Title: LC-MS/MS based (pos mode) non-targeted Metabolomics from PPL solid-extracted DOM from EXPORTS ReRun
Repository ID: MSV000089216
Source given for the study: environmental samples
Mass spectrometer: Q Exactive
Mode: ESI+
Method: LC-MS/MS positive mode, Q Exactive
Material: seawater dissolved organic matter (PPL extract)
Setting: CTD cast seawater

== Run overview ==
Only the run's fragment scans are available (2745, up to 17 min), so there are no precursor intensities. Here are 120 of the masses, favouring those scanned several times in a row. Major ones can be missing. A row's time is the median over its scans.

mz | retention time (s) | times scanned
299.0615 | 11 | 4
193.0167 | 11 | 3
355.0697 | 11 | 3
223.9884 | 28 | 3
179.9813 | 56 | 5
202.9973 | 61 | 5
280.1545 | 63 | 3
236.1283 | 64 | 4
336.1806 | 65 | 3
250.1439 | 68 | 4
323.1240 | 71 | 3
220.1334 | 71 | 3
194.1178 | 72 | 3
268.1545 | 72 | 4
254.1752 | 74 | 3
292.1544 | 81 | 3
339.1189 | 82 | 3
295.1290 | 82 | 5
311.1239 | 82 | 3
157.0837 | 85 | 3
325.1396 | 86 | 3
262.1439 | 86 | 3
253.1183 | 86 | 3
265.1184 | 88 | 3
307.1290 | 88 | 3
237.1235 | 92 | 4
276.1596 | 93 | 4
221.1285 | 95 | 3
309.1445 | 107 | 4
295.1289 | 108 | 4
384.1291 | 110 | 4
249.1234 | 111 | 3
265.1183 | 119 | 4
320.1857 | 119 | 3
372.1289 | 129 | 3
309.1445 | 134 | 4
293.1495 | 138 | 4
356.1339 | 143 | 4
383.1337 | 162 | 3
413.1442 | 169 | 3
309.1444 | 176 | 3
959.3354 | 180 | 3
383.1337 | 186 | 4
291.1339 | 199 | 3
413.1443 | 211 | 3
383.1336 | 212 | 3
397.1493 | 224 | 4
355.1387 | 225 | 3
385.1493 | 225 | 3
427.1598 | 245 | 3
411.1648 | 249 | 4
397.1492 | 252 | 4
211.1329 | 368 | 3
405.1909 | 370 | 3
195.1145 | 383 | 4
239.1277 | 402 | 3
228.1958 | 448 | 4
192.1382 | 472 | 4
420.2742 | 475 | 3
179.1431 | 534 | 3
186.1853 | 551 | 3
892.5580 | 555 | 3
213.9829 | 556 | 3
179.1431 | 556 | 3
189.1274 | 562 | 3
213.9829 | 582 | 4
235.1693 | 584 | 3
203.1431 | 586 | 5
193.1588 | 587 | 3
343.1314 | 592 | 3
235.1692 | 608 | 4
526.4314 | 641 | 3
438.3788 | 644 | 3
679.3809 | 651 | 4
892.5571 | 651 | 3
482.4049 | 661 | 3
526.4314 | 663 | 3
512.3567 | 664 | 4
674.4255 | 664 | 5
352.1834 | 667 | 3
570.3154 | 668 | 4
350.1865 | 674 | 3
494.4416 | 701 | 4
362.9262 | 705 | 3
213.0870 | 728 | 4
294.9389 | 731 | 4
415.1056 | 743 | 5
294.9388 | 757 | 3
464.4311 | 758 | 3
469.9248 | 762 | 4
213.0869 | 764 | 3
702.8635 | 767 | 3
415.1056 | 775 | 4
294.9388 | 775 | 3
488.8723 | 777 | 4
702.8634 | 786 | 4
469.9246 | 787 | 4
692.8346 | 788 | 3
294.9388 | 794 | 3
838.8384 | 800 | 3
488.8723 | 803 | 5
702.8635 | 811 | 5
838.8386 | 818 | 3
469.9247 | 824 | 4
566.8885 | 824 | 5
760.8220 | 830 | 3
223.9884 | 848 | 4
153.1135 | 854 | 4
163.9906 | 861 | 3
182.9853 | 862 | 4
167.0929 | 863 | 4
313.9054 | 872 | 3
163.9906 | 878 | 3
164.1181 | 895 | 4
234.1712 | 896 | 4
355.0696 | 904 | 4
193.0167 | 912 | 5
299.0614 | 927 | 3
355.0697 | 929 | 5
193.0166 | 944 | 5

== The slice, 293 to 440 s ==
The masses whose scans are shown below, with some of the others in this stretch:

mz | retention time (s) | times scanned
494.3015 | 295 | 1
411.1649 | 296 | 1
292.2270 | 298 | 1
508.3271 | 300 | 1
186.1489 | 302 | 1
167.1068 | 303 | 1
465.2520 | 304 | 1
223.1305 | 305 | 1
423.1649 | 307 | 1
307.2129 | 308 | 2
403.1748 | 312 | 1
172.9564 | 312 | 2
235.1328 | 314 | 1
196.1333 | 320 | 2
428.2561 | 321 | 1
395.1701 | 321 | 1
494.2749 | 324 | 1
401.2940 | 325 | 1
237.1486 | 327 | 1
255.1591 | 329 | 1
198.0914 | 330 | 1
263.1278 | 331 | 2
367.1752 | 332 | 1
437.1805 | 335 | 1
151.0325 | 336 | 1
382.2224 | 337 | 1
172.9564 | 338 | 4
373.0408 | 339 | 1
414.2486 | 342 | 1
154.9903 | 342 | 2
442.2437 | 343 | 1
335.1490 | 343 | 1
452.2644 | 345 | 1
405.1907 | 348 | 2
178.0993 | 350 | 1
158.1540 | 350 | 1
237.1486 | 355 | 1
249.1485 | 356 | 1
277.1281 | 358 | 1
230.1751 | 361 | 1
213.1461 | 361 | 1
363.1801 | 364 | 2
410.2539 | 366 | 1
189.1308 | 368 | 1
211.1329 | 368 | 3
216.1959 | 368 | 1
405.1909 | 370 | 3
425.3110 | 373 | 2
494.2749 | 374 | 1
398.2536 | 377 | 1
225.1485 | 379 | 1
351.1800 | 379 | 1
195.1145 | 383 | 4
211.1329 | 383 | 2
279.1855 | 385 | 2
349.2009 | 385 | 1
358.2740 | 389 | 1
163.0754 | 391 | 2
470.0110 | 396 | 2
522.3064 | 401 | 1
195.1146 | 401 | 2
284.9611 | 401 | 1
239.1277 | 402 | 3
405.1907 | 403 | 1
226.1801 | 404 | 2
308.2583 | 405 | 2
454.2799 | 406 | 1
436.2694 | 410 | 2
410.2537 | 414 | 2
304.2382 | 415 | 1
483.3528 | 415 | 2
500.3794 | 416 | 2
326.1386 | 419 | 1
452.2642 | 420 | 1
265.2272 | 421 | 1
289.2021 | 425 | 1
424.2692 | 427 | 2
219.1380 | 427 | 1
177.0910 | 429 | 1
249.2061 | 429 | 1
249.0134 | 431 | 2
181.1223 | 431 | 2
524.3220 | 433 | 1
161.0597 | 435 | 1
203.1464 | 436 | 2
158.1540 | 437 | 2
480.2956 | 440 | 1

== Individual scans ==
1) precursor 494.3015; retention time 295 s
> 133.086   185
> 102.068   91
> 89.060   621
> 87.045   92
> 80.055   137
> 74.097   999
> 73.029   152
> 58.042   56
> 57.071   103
Fragments with one fitting formula: 133.086 C6H13O3+, 89.060 C4H9O2+, 87.045 C4H7O2+, 74.097 C4H12N+, 73.029 C3H5O2+. No confident formula. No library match.

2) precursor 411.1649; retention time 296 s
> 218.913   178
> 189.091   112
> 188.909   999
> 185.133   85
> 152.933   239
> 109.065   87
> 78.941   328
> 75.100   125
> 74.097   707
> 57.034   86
Ion formula C20H27O9+; adduct and structure open. This scan alone may not settle the call. Some main peaks are unassigned, so the spectrum may be mixed.

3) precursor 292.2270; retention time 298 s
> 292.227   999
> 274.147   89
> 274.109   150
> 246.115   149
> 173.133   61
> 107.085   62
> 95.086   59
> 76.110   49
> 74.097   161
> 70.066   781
Ion formula C18H30NO2+; adduct and structure open.
Assigned peaks:
- 292.227: C18H30NO2+ precursor
- 173.133: C13H17+
- 107.085: C8H11+
- 95.086: C7H11+
- 74.097: C4H12N+
- 70.066: C4H8N+

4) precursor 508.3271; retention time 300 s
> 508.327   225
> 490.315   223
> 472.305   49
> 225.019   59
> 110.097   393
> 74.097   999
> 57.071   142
Candidate ion formulas, none certain: C28H46NO7+ 0.94. Under C28H46NO7+: assigned product ions: 110.097 C7H12N+, 74.097 C4H12N+, 57.071 C4H9+. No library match.

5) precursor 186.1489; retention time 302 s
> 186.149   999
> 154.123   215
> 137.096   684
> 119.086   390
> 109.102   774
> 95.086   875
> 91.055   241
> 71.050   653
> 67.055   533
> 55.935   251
Likely formula C10H19NO2 ([M+H]+, ion C10H20NO2+).
Assigned peaks:
- 186.149: C10H20NO2+ precursor
- 154.123: C9H16NO+ (CH4O lost)
- 137.096: C9H13O+
- 119.086: C9H11+
- 109.102: C8H13+ (C2H7NO2 lost)
- 95.086: C7H11+ (C3H9NO2 lost)
- 91.055: C7H7+
- 71.050: C4H7O+
- 67.055: C5H7+

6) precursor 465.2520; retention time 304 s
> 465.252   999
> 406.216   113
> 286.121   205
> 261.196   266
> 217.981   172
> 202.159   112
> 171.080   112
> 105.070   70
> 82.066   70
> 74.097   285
Fragments with one fitting formula: 171.080 C12H11O+, 105.070 C8H9+, 82.066 C5H8N+, 74.097 C4H12N+. No confident formula. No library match.

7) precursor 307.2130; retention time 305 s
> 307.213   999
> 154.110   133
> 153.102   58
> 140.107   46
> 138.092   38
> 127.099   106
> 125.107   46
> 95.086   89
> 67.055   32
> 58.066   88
The ion at 154.110 would be the monomer if this is a proton-bound dimer. Fragments with one fitting formula: 153.102 C8H13N2O+, 140.107 C8H14NO+, 138.092 C8H12NO+, 125.107 C7H13N2+, 95.086 C7H11+. Candidate ion formulas, none certain: C16H27N4O2+ 0.34. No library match.

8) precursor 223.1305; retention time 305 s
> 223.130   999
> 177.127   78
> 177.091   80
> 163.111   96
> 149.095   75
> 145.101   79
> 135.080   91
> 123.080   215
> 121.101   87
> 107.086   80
Neutral losses: CH2O2 to 177.127. No confident formula. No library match.

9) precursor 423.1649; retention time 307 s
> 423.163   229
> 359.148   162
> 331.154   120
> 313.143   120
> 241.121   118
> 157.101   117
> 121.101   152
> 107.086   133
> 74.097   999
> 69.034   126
Ion formula probably C21H27O9+.

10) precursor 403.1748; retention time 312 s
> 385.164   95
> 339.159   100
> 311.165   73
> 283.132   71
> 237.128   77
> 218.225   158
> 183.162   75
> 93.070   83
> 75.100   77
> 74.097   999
Ion formula C22H27O7+; adduct and structure open. This scan alone may not settle the call. Some main peaks are unassigned, so the spectrum may be mixed.

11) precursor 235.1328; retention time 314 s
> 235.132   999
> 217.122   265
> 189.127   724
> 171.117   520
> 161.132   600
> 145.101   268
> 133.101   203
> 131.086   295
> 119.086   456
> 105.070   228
Likely formula C14H18O3 ([M+H]+, ion C14H19O3+).
Assigned peaks:
- 235.132: C14H19O3+ precursor
- 217.122: C14H17O2+ (H2O lost)
- 189.127: C13H17O+ (CH2O2 lost)
- 171.117: C13H15+ (CH2O2 + H2O lost)
- 161.132: C12H17+ (C2H2O3 lost)
- 145.101: C11H13+ (C3H6O3 lost)
- 133.101: C10H13+
- 131.086: C10H11+
- 119.086: C9H11+
- 105.070: C8H9+

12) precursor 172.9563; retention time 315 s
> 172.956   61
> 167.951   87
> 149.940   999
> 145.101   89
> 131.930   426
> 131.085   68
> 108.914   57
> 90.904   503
Reads as inorganic or metal-containing ion.

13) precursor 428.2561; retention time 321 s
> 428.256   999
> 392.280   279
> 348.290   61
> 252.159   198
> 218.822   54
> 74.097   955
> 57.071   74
Neutral losses: HCl to 392.280. Fragments with one fitting formula: 74.097 C4H12N+. No confident formula. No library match.

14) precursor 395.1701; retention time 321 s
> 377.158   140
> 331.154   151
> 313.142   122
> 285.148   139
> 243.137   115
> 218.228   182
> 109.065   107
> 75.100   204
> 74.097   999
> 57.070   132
Ion formula C20H27O8+; adduct and structure open. This scan alone may not settle the call.

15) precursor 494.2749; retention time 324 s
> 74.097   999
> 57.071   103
Ion formula probably C26H40NO8+. This scan alone may not settle the call.
Assigned peaks:
- 74.097: C4H12N+
- 57.071: C4H9+

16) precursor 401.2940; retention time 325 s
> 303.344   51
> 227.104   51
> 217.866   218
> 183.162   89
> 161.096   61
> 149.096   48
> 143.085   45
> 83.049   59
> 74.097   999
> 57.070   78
Fragments with one fitting formula: 83.049 C5H7O+, 74.097 C4H12N+, 57.070 C4H9+. No confident formula. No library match.

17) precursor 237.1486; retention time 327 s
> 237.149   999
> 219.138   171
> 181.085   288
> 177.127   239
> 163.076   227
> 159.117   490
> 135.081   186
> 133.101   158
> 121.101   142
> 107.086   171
Likely formula C14H20O3 ([M+H]+, ion C14H21O3+).
Assigned peaks:
- 237.149: C14H21O3+ precursor
- 219.138: C14H19O2+ (H2O lost)
- 177.127: C12H17O+ (C2H4O2 lost)
- 163.076: C10H11O2+ (C4H10O lost)
- 159.117: C12H15+ (C2H6O3 lost)
- 135.081: C9H11O+
- 133.101: C10H13+
- 121.101: C9H13+
- 107.086: C8H11+

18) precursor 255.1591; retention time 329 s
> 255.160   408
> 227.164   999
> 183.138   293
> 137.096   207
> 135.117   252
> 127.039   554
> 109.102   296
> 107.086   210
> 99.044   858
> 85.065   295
Ion formula probably C14H23O4+.
Assigned peaks:
- 255.160: C14H23O4+ precursor
- 227.164: C13H23O3+ (CO lost)
- 183.138: C11H19O2+ (C3H4O2 lost)
- 137.096: C9H13O+
- 135.117: C10H15+
- 127.039: C6H7O3+
- 109.102: C8H13+
- 107.086: C8H11+
- 99.044: C5H7O2+
- 85.065: C5H9O+

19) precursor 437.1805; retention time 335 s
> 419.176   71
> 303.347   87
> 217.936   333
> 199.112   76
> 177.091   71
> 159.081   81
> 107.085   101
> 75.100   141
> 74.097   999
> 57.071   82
Ion formula probably C22H29O9+. This scan alone may not settle the call. Some main peaks are unassigned, so the spectrum may be mixed.

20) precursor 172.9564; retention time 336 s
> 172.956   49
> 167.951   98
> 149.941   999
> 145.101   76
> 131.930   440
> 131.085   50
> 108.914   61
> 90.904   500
Reads as inorganic or metal-containing ion.

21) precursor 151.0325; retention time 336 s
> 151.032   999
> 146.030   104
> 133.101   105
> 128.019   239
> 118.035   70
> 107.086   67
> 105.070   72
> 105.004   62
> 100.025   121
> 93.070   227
Ion formula probably C7H7N2S+. The call may need more than this one scan.

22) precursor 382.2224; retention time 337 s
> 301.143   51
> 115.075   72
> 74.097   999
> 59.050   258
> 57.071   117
Ion formula probably C20H32NO6+.
Assigned peaks:
- 115.075: C6H11O2+
- 74.097: C4H12N+
- 59.050: C3H7O+
- 57.071: C4H9+

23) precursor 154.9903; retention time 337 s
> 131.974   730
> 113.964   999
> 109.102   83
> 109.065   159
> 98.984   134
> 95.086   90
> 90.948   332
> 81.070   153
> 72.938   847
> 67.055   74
Reads as inorganic or metal-containing ion.

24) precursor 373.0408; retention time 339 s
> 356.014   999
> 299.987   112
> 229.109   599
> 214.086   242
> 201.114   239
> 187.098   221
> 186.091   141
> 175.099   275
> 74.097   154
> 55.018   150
Neutral losses: NH3 to 356.014. Fragments with one fitting formula: 74.097 C4H12N+, 55.018 C3H3O+. No confident formula. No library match.

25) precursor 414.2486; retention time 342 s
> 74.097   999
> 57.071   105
Ion formula probably C21H36NO7+. This scan alone may not settle the call.
Assigned peaks:
- 74.097: C4H12N+
- 57.071: C4H9+

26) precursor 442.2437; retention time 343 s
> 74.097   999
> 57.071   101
Ion formula probably C22H36NO8+.
Assigned peaks:
- 57.071: C4H9+

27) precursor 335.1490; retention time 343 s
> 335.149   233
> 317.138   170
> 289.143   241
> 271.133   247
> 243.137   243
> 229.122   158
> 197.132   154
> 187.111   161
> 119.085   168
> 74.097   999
Ion formula C18H23O6+; adduct and structure open.
Assigned peaks:
- 335.149: C18H23O6+ precursor
- 271.133: C17H19O3+ (CH2O2 + H2O lost)
- 229.122: C15H17O2+
- 197.132: C15H17+
- 187.111: C13H15O+
- 119.085: C9H11+

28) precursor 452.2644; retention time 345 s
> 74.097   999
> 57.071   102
Fragments with one fitting formula: 74.097 C4H12N+. Candidate ion formulas, none certain: C24H38NO7+ 0.40. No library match.

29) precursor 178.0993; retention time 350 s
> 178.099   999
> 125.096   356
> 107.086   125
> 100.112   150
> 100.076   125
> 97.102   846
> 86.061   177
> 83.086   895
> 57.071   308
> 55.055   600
Likely formula C8H16ClNO ([M+H]+, ion C8H17ClNO+).
Assigned peaks:
- 178.099: C8H17ClNO+ precursor
- 100.112: C6H14N+ (C2H3ClO lost)
- 100.076: C5H10NO+ (C3H7Cl lost)
- 97.102: C7H13+ (CH4ClNO lost)
- 86.061: C4H8NO+ (C4H9Cl lost)
- 83.086: C6H11+ (C2H6ClNO lost)
- 57.071: C4H9+
- 55.055: C4H7+
Chance of each structure for C8H16ClNO [M+H]+:
- 8-chlorooctanamide, NC(=O)CCCCCCCCl, p=0.34
- 3-chlorooctanamide, CCCCCC(Cl)CC(N)=O, p=0.06
- something else, p=0.60

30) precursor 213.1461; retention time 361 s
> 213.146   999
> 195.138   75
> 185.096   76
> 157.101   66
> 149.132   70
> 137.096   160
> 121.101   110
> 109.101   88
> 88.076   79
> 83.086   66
Fragments with one fitting formula: 137.096 C9H13O+. No confident formula. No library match.

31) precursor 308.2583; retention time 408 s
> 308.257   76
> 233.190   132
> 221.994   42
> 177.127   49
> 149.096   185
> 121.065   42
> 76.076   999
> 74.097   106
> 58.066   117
Likely formula C19H33NO2 ([M+H]+, ion C19H34NO2+).
Assigned peaks:
- 308.257: C19H34NO2+ precursor
- 233.190: C16H25O+ (C3H9NO lost)
- 177.127: C12H17O+
- 149.096: C10H13O+
- 121.065: C8H9O+
- 76.076: C3H10NO+
- 74.097: C4H12N+
- 58.066: C3H8N+

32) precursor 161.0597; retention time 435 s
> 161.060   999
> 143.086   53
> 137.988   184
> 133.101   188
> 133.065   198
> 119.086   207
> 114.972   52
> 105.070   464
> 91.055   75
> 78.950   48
Ion formula C10H9O2+; adduct and structure open.
Assigned peaks:
- 161.060: C10H9O2+ precursor
- 133.065: C9H9O+ (CO lost)
- 105.070: C8H9+ (C2O2 lost)
- 91.055: C7H7+ (C3H2O2 lost)

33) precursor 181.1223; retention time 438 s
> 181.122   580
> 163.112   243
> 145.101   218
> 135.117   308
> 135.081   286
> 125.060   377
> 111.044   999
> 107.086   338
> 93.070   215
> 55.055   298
Likely formula C11H16O2 ([M+H]+, ion C11H17O2+).
Assigned peaks:
- 181.122: C11H17O2+ precursor
- 163.112: C11H15O+ (H2O lost)
- 145.101: C11H13+ (2 H2O lost)
- 135.117: C10H15+ (CH2O2 lost)
- 135.081: C9H11O+ (C2H6O lost)
- 125.060: C7H9O2+ (C4H8 lost)
- 111.044: C6H7O2+ (C5H10 lost)
- 107.086: C8H11+ (C3H6O2 lost)
- 93.070: C7H9+ (C4H8O2 lost)
- 55.055: C4H7+

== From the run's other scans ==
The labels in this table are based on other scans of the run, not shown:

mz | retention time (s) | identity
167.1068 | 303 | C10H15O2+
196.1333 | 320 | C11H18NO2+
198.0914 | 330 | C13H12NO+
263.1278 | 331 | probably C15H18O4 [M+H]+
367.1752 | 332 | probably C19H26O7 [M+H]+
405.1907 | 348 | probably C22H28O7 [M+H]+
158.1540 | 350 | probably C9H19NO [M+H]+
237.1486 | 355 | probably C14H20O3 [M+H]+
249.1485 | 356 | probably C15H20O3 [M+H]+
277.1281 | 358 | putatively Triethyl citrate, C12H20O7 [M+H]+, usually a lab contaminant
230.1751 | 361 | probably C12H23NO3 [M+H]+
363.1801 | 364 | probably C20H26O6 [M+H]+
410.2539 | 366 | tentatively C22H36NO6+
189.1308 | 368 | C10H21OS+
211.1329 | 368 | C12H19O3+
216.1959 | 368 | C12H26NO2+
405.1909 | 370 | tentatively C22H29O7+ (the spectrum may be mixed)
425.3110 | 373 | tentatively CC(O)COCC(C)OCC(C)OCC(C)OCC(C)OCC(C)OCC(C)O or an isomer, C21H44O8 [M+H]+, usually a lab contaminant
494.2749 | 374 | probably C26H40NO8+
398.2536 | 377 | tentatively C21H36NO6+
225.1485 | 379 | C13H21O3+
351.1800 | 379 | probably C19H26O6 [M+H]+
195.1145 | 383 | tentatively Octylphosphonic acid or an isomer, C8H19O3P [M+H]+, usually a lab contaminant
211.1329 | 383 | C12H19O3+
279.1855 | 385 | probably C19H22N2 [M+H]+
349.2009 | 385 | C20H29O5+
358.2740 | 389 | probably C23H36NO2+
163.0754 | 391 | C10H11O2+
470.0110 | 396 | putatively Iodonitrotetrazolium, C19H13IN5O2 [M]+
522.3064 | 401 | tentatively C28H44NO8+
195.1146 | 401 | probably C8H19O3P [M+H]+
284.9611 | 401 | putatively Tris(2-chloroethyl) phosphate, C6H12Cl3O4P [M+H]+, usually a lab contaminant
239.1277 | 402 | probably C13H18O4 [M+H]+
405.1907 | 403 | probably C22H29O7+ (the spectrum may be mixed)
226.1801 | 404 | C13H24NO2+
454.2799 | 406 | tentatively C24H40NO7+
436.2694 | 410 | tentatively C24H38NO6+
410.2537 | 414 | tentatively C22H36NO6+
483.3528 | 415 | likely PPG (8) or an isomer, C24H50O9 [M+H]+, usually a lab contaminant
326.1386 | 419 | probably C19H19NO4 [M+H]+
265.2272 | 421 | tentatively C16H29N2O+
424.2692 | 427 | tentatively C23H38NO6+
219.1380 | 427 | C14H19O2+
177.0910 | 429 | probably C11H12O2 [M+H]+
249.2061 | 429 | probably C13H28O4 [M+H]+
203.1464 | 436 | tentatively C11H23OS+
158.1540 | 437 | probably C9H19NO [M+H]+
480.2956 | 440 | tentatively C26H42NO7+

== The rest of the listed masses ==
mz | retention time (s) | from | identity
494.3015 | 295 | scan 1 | unlabelled
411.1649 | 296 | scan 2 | probably C20H27O9+ (the spectrum may be mixed)
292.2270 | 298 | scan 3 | C18H30NO2+
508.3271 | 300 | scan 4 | unlabelled
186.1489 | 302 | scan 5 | probably C10H19NO2 [M+H]+
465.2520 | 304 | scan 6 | unlabelled
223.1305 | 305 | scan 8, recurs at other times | unlabelled (perhaps background, or a peak's tail)
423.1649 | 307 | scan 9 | tentatively C21H27O9+
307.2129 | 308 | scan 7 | unlabelled
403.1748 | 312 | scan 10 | probably C22H27O7+ (the spectrum may be mixed)
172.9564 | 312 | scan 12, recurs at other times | probably an inorganic or metal-containing ion (perhaps background, or a peak's tail)
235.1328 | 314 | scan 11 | probably C14H18O3 [M+H]+
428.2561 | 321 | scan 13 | unlabelled
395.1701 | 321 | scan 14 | probably C20H27O8+
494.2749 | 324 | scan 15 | tentatively C26H40NO8+
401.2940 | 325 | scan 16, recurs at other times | unlabelled (perhaps background, or a peak's tail)
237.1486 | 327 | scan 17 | probably C14H20O3 [M+H]+
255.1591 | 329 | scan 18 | tentatively C14H23O4+
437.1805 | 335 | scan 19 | tentatively C22H29O9+ (the spectrum may be mixed)
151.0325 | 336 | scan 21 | tentatively C7H7N2S+
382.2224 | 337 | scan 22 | tentatively C20H32NO6+
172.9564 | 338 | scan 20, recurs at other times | probably an inorganic or metal-containing ion (perhaps background, or a peak's tail)
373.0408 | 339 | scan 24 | unlabelled
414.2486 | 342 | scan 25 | tentatively C21H36NO7+
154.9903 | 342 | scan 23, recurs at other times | probably an inorganic or metal-containing ion (perhaps background, or a peak's tail)
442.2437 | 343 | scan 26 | tentatively C22H36NO8+
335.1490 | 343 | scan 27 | C18H23O6+
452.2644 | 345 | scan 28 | unlabelled
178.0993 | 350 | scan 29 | probably C8H16ClNO [M+H]+
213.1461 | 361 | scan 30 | unlabelled
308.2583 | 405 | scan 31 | probably C19H33NO2 [M+H]+
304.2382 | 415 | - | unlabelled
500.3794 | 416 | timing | probably [M+NH4]+ of the molecule that gives 483.3528 (likely PPG (8) or an isomer), usually a lab contaminant
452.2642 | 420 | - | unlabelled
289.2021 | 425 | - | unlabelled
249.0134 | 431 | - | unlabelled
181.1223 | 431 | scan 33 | probably C11H16O2 [M+H]+
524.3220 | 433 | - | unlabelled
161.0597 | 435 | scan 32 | C10H9O2+

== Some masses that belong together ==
- At 415 s, 2 masses probably come from one molecule, likely PPG (8) or an isomer (C24H50O9), usually a lab contaminant: 483.3528 [M+H]+ and 500.3794 [M+NH4]+.